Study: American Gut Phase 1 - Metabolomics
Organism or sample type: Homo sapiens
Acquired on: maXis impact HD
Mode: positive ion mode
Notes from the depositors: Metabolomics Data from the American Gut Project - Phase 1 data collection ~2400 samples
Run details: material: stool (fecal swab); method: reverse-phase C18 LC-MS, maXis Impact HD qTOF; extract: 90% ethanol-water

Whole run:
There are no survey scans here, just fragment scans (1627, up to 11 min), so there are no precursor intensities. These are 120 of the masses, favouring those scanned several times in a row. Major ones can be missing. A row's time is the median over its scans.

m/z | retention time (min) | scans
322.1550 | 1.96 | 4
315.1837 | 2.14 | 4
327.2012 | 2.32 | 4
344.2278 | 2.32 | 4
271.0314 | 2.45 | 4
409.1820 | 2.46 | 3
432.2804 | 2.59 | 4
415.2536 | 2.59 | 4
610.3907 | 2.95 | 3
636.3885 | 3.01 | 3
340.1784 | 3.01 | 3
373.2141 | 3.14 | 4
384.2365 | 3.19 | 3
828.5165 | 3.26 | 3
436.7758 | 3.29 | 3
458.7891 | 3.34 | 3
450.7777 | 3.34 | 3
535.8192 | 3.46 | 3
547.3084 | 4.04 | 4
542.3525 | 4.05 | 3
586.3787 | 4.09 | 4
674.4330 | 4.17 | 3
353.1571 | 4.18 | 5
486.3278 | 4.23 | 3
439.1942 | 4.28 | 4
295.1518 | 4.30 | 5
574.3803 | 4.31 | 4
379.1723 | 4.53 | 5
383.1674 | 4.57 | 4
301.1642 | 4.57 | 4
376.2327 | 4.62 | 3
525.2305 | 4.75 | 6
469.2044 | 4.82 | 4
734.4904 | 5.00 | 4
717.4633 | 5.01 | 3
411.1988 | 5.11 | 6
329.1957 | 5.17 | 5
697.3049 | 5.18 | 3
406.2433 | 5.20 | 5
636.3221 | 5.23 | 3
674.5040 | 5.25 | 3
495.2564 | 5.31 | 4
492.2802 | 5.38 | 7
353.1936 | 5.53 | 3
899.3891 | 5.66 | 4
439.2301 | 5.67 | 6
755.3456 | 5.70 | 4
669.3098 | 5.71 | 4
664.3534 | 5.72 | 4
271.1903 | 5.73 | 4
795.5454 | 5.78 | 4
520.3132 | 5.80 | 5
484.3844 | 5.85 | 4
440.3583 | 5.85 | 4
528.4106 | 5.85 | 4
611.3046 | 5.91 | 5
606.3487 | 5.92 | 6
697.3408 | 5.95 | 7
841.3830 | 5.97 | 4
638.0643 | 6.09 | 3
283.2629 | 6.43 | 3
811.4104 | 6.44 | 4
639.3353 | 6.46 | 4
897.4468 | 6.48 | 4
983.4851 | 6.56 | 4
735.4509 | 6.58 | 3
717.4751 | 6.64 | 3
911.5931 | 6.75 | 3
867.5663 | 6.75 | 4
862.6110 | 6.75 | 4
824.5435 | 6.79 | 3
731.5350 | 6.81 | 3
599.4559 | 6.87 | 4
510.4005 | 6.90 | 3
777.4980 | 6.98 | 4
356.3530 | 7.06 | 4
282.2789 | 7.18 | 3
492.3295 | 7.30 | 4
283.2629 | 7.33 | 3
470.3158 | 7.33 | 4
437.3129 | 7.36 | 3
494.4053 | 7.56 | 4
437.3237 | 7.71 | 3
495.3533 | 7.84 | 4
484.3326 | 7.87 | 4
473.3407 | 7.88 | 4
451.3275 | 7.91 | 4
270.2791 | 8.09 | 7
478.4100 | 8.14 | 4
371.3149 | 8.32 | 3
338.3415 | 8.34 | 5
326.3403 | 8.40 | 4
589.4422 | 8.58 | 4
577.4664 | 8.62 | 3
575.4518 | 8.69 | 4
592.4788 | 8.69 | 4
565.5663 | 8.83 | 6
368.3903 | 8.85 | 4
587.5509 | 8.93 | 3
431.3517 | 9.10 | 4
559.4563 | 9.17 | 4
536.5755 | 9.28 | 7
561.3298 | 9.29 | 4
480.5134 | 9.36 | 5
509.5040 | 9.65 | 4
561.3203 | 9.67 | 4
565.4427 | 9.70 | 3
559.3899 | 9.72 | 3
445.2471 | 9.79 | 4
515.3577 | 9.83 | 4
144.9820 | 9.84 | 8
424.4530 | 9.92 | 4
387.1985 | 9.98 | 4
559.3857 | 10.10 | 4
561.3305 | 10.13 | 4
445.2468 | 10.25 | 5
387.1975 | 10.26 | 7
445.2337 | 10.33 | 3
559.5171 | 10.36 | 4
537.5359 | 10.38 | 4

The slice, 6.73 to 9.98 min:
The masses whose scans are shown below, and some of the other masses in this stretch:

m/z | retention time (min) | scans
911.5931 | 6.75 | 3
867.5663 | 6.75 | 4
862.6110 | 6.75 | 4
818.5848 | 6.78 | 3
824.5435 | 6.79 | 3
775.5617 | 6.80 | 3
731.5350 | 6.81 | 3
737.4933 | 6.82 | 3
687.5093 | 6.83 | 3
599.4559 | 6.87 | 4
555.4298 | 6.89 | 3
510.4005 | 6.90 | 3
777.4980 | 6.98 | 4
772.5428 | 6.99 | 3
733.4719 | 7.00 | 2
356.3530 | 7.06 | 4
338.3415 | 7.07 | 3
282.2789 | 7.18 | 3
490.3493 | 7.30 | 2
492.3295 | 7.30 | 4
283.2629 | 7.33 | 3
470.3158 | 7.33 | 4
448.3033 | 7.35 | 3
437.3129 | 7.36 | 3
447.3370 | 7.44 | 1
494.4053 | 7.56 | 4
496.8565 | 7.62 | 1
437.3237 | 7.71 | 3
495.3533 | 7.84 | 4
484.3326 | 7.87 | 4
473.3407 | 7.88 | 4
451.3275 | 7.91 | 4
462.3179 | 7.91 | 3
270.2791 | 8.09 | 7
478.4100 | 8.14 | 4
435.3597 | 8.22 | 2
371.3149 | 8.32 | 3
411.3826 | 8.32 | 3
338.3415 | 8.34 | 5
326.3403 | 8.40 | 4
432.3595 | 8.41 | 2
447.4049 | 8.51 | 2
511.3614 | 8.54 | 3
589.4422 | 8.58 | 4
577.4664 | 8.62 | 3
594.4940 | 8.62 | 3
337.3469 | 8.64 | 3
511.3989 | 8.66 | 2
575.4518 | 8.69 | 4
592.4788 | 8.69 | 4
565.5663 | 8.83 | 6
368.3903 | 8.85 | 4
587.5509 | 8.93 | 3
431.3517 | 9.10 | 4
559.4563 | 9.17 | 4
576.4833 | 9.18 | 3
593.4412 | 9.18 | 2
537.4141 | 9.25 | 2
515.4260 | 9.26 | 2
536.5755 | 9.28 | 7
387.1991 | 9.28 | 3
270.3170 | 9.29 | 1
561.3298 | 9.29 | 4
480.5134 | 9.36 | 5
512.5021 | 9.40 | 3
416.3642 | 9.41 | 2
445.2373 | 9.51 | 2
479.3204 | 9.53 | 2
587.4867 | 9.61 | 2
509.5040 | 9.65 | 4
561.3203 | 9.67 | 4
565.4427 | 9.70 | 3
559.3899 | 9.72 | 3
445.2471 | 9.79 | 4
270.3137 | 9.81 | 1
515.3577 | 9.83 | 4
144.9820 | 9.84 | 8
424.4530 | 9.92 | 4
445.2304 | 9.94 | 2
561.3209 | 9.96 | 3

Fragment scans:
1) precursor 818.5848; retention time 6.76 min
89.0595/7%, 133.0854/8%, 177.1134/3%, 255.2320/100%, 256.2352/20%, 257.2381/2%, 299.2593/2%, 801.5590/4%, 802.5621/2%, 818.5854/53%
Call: [M+NH4]+ of C40H80O15; probably CCCCCCCCCCCCCC(=O)OCCOCCOCCOCCOCCOCCOCCOCCOCCOCCOCCOCCOCCO or a near isomer. Likely class: Fatty Acyls.
Annotated peaks:
- m/z 818.5854 precursor
- m/z 801.5590 C40H81O15+ loss of NH3
- m/z 255.2320 C16H31O2+
- m/z 133.0854 C6H13O3+
- m/z 89.0595 C4H9O2+

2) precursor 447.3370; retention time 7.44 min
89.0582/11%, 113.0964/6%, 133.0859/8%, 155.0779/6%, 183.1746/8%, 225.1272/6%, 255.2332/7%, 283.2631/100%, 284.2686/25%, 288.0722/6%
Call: Small ions: 133.0859 C6H13O3+, 113.0964 C7H13O+. Formula: undetermined. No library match.

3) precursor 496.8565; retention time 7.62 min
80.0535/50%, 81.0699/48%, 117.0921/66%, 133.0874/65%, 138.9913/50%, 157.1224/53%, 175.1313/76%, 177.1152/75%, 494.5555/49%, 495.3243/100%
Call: Small ions: 157.1224 C9H17O2+, 81.0699 C6H9+. Formula: undetermined. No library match.

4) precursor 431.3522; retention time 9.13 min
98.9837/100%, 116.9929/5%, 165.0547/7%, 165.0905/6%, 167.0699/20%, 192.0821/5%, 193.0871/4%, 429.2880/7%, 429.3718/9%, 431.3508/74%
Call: Best ion formula, uncertain: C28H47O3+. This scan alone may not settle the call. Some main peaks are unassigned, so the spectrum may be mixed.

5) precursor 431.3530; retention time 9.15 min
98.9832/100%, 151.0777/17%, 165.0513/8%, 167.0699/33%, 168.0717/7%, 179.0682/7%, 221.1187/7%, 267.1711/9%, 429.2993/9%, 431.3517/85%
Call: Best ion formula, uncertain: C28H47O3+. This scan alone may not settle the call.

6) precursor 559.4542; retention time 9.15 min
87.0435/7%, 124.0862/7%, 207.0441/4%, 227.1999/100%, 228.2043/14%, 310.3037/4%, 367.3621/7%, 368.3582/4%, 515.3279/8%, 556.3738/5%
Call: Likely formula C32H62O7 ([M+H]+, ion C32H63O7+). This scan alone may not settle the call.
Annotated peaks:
- m/z 227.1999 C14H27O2+
- m/z 87.0435 C4H7O2+
Possible structures (probability):
- CCCCCCCCCCCC(=O)OCCOCCOCCOCCOC(=O)CCCCCCCCCCC as [M+H]+: 0.41
- CCCCCCCCCCCC(=O)OCCOCCOCCOCCOCCOCCOCCCCCCCC as [M+H-H2O]+: 0.06
- not listed: 0.53

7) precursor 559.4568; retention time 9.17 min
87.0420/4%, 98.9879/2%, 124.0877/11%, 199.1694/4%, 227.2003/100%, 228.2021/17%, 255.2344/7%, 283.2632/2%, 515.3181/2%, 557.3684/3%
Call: Tentatively CCCCCCCCCCCC(=O)OCCOCCOCCOCCOC(=O)CCCCCCCCCCC or a related isomer (C32H62O7, [M+H]+).
Annotated peaks:
- m/z 227.2003 C14H27O2+
- m/z 199.1694 C12H23O2+

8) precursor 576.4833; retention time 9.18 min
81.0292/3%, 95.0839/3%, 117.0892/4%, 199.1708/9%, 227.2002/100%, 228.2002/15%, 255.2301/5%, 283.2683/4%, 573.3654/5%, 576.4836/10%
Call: Elutes with scan 7, and the two masses fit one molecule, C32H62O7, as [M+H]+ there and [M+NH4]+ here. The ion is then C32H66NO7+.
Annotated peaks:
- m/z 576.4836 precursor
- m/z 255.2301 C16H31O2+
- m/z 227.2002 C14H27O2+

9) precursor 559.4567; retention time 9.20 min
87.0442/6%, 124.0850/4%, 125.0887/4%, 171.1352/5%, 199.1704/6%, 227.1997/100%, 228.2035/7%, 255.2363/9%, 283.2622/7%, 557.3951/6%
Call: Likely formula C32H62O7 ([M+H]+, ion C32H63O7+). This scan alone may not settle the call.
Annotated peaks:
- m/z 283.2622 C18H35O2+
- m/z 227.1997 C14H27O2+
- m/z 87.0442 C4H7O2+
Possible structures (probability):
- CCCCCCCCCCCC(=O)OCCOCCOCCOCCOC(=O)CCCCCCCCCCC as [M+H]+: 0.45
- CCCCCCCCCCCC(=O)OCCOCCOCCOCCOCCOCCOCCCCCCCC as [M+H-H2O]+: 0.07
- not listed: 0.48

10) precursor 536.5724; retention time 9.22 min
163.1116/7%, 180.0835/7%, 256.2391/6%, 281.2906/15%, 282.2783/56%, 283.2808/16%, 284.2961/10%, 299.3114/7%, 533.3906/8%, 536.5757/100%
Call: Best ion formula, uncertain: C36H74NO+. This scan alone may not settle the call.

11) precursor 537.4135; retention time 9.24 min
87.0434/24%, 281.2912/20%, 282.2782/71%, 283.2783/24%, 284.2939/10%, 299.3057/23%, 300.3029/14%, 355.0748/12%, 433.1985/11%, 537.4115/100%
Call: Best ion formula, uncertain: C30H58NaO6+. Another ion of the same compound would help confirm this.

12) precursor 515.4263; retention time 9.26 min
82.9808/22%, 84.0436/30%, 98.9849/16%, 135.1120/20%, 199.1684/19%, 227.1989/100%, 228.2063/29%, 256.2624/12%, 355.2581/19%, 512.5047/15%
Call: Small ions: 135.1120 C5H15N2O2+, 84.0436 C4H6NO+. Formula: undetermined. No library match.

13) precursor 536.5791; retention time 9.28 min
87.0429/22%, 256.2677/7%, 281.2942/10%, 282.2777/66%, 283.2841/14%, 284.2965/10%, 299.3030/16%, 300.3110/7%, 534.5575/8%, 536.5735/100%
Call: Best ion formula, uncertain: C36H74NO+. This scan alone may not settle the call.

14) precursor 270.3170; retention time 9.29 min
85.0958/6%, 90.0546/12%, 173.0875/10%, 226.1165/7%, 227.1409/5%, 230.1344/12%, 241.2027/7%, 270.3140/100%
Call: Ion formula C18H40N+; adduct and structure open. This scan alone may not settle the call.

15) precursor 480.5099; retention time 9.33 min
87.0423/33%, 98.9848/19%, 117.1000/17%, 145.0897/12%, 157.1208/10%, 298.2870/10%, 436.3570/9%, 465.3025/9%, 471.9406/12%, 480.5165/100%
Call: Reads as inorganic or metal-containing ion. This scan alone may not settle the call.

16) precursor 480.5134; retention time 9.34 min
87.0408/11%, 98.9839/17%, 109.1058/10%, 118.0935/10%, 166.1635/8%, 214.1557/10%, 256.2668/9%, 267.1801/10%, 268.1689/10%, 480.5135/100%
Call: Best ion formula, uncertain: C32H66NO+. This scan alone may not settle the call.

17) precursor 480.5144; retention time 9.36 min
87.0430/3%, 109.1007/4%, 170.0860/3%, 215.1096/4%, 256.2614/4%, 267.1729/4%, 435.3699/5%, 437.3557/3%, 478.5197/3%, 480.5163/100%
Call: Best ion formula, uncertain: C32H66NO+. This scan alone may not settle the call.

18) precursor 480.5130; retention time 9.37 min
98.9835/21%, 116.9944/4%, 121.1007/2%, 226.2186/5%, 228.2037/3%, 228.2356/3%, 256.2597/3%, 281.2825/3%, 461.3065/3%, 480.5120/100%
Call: Best ion formula, uncertain: C32H66NO+. This scan alone may not settle the call.

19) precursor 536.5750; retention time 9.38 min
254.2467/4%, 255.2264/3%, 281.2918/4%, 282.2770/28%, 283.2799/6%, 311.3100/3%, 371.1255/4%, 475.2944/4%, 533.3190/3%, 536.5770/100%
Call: Best ion formula, uncertain: C36H74NO+. This scan alone may not settle the call.
Annotated peaks:
- m/z 536.5770 precursor
- m/z 282.2770 C18H36NO+
- m/z 254.2467 C16H32NO+
Possible structures for C36H73NO [M+H]+ (probability):
- N-octadecyloctadecan-1-imine oxide, CCCCCCCCCCCCCCCCCC=[N+]([O-])CCCCCCCCCCCCCCCCCC: 0.09
- N-octadecyloctadecanamide, CCCCCCCCCCCCCCCCCCNC(=O)CCCCCCCCCCCCCCCCC: 0.05
- 16-methyl-N-(16-methylheptadecyl)heptadecanamide, CC(C)CCCCCCCCCCCCCCCNC(=O)CCCCCCCCCCCCCCC(C)C: 0.03
- not listed: 0.83

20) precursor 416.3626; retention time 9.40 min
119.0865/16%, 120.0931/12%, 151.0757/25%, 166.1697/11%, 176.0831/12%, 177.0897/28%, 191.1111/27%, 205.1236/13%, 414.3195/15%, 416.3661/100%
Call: Small ions: 151.0757 C9H11O2+. Formula: undetermined. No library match.

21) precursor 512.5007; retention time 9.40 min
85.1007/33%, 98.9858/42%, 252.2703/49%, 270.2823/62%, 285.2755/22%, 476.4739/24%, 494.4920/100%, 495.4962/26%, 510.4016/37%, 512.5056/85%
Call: Best ion formula, uncertain: C32H66NO3+.

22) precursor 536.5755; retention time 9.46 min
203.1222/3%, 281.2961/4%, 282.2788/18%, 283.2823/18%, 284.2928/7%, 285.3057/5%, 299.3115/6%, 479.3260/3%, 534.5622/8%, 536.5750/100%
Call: Best ion formula, uncertain: C36H74NO+.

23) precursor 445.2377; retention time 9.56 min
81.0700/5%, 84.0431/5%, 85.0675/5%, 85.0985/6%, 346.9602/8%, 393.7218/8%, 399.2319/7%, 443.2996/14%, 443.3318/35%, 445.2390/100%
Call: Mass differences fit CH2O2 to 399.2319. Small ions: 81.0700 C6H9+. Formula: undetermined. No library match.

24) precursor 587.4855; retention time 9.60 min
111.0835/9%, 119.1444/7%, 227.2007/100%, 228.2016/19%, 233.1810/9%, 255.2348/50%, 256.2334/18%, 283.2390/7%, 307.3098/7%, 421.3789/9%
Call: Best ion formula, uncertain: C34H67O7+. This scan alone may not settle the call.
Annotated peaks:
- m/z 227.2007 C14H27O2+

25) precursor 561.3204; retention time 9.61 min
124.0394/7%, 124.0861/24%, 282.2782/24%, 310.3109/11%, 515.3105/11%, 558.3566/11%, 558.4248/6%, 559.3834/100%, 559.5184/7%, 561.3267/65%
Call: Small ions: 124.0861 C6H10N3+, 124.0394 C6H6NO2+. Formula: undetermined. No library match.

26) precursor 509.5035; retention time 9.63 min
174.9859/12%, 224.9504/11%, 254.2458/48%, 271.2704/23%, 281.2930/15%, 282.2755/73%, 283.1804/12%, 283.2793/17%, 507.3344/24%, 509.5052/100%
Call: Best ion formula, uncertain: C32H65N2O2+. This scan alone may not settle the call. Some main peaks are unassigned, so the spectrum may be mixed.

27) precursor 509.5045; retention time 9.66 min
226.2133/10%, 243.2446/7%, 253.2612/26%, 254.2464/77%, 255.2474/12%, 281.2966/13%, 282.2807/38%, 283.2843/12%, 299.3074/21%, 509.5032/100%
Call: Best ion formula, uncertain: C32H65N2O2+. This scan alone may not settle the call.

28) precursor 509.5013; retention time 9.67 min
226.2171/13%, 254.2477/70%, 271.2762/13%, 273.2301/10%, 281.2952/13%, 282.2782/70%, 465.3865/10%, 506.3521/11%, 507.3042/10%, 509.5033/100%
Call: Best ion formula, uncertain: C32H65N2O2+. This scan alone may not settle the call.
Annotated peaks:
- m/z 509.5033 precursor
- m/z 282.2782 C18H36NO+
- m/z 281.2952 C18H37N2+
- m/z 254.2477 C16H32NO+
- m/z 226.2171 C14H28NO+
Possible structures for C32H64N2O2 [M+H]+ (probability):
- N-[2-(tetradecanoylamino)ethyl]hexadecanamide, CCCCCCCCCCCCCCCC(=O)NCCNC(=O)CCCCCCCCCCCCC: 0.11
- N-[4-(tetradecanoylamino)butyl]tetradecanamide, CCCCCCCCCCCCCC(=O)NCCCCNC(=O)CCCCCCCCCCCCC: 0.03
- not listed: 0.86

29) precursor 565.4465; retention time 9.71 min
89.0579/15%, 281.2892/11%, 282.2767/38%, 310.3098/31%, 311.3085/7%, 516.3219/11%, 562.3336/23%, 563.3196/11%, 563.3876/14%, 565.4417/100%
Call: Best ion formula, uncertain: C32H62NaO6+. Another ion of the same compound would help confirm this.

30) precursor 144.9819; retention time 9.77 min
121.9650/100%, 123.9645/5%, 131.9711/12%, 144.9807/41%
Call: Best ion formula, uncertain: C2H7ClO3P+. This scan alone may not settle the call. Some main peaks are unassigned, so the spectrum may be mixed.

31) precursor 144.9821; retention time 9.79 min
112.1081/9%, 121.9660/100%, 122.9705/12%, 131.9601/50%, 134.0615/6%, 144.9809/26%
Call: Best ion formula, uncertain: C5H2N2NaS+. This scan alone may not settle the call. Some main peaks are unassigned, so the spectrum may be mixed.

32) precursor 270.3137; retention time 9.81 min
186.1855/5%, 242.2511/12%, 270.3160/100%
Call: Best ion formula, uncertain: C18H40N+. This scan alone may not settle the call.

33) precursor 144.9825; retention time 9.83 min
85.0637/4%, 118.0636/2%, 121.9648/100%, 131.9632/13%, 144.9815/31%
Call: Best ion formula, uncertain: C5H2N2NaS+. This scan alone may not settle the call. Some main peaks are unassigned, so the spectrum may be mixed.

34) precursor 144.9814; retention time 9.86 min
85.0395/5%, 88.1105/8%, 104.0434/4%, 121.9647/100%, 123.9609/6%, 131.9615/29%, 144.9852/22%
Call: Reads as inorganic or metal-containing ion.

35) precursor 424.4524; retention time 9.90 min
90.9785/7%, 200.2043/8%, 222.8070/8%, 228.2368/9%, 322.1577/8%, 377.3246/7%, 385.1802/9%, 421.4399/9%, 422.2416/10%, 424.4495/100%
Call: Best ion formula, uncertain: C28H58NO+. This scan alone may not settle the call.

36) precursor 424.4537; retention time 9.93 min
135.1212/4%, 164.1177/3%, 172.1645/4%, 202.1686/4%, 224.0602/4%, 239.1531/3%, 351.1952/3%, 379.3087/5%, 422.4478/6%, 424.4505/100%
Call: Best ion formula, uncertain: C28H58NO+. This scan alone may not settle the call.

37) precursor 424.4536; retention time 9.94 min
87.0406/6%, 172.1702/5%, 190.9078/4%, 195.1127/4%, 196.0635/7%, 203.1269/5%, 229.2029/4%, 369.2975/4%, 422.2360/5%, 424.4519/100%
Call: Best ion formula, uncertain: C28H58NO+. This scan alone may not settle the call.

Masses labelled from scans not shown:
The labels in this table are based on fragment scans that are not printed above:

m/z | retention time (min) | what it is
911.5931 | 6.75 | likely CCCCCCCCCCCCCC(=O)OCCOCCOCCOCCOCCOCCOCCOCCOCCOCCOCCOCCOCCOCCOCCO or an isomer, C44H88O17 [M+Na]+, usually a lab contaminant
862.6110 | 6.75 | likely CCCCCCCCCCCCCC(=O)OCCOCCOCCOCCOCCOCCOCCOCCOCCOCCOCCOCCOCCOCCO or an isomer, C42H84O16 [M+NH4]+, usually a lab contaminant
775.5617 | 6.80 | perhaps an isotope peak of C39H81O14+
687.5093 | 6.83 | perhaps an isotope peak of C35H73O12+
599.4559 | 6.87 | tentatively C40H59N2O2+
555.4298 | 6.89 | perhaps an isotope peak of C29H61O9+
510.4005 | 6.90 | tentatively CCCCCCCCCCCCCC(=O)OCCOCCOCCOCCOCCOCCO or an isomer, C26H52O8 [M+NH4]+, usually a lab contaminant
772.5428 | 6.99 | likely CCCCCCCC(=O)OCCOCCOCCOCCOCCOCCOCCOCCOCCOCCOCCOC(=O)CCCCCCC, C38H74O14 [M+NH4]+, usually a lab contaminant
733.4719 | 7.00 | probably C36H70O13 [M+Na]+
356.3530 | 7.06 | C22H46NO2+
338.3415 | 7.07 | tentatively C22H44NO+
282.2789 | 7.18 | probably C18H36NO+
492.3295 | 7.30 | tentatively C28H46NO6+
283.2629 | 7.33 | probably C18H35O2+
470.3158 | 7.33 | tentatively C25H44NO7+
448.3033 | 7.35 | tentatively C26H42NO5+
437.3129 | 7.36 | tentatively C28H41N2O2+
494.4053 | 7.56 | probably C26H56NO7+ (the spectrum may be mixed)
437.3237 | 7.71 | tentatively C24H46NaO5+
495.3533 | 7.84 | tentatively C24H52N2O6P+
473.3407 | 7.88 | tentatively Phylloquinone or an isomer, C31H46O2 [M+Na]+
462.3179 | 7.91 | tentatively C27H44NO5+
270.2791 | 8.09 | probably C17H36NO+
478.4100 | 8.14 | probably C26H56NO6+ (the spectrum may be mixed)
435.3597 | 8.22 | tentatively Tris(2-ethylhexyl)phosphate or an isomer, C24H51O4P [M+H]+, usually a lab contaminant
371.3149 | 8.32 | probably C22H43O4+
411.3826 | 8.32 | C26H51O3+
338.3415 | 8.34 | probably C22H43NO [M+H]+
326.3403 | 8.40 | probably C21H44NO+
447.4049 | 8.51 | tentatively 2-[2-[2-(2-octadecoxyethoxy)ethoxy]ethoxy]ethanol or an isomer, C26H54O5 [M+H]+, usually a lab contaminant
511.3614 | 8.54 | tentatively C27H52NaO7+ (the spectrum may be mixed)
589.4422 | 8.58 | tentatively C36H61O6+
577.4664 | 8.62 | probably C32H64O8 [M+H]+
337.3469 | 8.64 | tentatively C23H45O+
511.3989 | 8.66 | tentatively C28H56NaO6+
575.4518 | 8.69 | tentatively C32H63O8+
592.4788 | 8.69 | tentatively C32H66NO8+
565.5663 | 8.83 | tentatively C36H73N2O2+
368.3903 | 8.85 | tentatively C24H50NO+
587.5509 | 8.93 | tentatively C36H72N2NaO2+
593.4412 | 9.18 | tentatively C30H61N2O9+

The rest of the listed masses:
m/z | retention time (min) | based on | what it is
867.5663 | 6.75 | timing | probably [M+Na]+ of the molecule that gives 862.6110 (C42H84O16), usually a lab contaminant
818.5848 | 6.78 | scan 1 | likely CCCCCCCCCCCCCC(=O)OCCOCCOCCOCCOCCOCCOCCOCCOCCOCCOCCOCCOCCO or an isomer, C40H80O15 [M+NH4]+, usually a lab contaminant
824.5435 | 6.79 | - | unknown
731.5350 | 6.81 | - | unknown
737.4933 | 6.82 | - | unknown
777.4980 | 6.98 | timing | probably [M+Na]+ of the molecule that gives 772.5428 (C38H74O14), usually a lab contaminant
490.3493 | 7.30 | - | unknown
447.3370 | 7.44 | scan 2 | unknown
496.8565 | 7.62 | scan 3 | unknown
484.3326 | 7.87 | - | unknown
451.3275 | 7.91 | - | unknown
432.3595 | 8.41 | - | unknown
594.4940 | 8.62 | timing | probably [M+NH4]+ of the molecule that gives 577.4664 (C32H64O8)
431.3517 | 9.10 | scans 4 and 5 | tentatively C28H47O3+ (the spectrum may be mixed)
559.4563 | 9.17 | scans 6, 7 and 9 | tentatively CCCCCCCCCCCC(=O)OCCOCCOCCOCCOC(=O)CCCCCCCCCCC or an isomer, C32H62O7 [M+H]+, usually a lab contaminant
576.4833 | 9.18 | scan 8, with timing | probably [M+NH4]+ of the molecule that gives 559.4563 (C32H62O7), usually a lab contaminant
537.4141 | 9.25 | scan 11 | tentatively C30H58NaO6+
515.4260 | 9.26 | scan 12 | unknown
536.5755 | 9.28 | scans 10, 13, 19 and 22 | tentatively C36H74NO+
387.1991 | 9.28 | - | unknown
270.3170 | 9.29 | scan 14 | probably C18H40N+
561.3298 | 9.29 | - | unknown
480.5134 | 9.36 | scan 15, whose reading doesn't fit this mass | unknown
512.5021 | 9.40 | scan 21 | tentatively C32H66NO3+
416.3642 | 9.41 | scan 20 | unknown
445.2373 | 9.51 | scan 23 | unknown
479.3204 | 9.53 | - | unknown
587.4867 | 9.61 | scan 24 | tentatively C34H67O7+
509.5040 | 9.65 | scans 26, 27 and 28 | tentatively C32H65N2O2+ (the spectrum may be mixed)
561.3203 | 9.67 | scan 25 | unknown
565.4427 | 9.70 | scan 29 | tentatively C32H62NaO6+
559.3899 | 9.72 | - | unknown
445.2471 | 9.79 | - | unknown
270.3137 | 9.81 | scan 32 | tentatively C18H40N+
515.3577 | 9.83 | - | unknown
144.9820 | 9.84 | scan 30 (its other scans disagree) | tentatively C2H7ClO3P+ (the spectrum may be mixed)
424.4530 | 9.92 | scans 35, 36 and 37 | tentatively C28H58NO+
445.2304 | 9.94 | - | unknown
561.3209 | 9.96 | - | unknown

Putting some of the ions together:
- At 6.75 min, 2 masses probably come from one molecule, likely CCCCCCCCCCCCCC(=O)OCCOCCOCCOCCOCCOCCOCCOCCOCCOCCOCCOCCOCCOCCO or an isomer (C42H84O16), usually a lab contaminant: 862.6110 [M+NH4]+ and 867.5663 [M+Na]+.
- At 6.99 min, 2 masses probably come from one molecule, likely CCCCCCCC(=O)OCCOCCOCCOCCOCCOCCOCCOCCOCCOCCOCCOC(=O)CCCCCCC (C38H74O14), usually a lab contaminant: 772.5428 [M+NH4]+ and 777.4980 [M+Na]+.
- At 8.62 min, 2 masses probably come from one molecule, C32H64O8: 577.4664 [M+H]+ and 594.4940 [M+NH4]+.
- At 9.17 min, 2 masses probably come from one molecule, tentatively CCCCCCCCCCCC(=O)OCCOCCOCCOCCOC(=O)CCCCCCCCCCC or an isomer (C32H62O7), usually a lab contaminant: 559.4563 [M+H]+ and 576.4833 [M+NH4]+.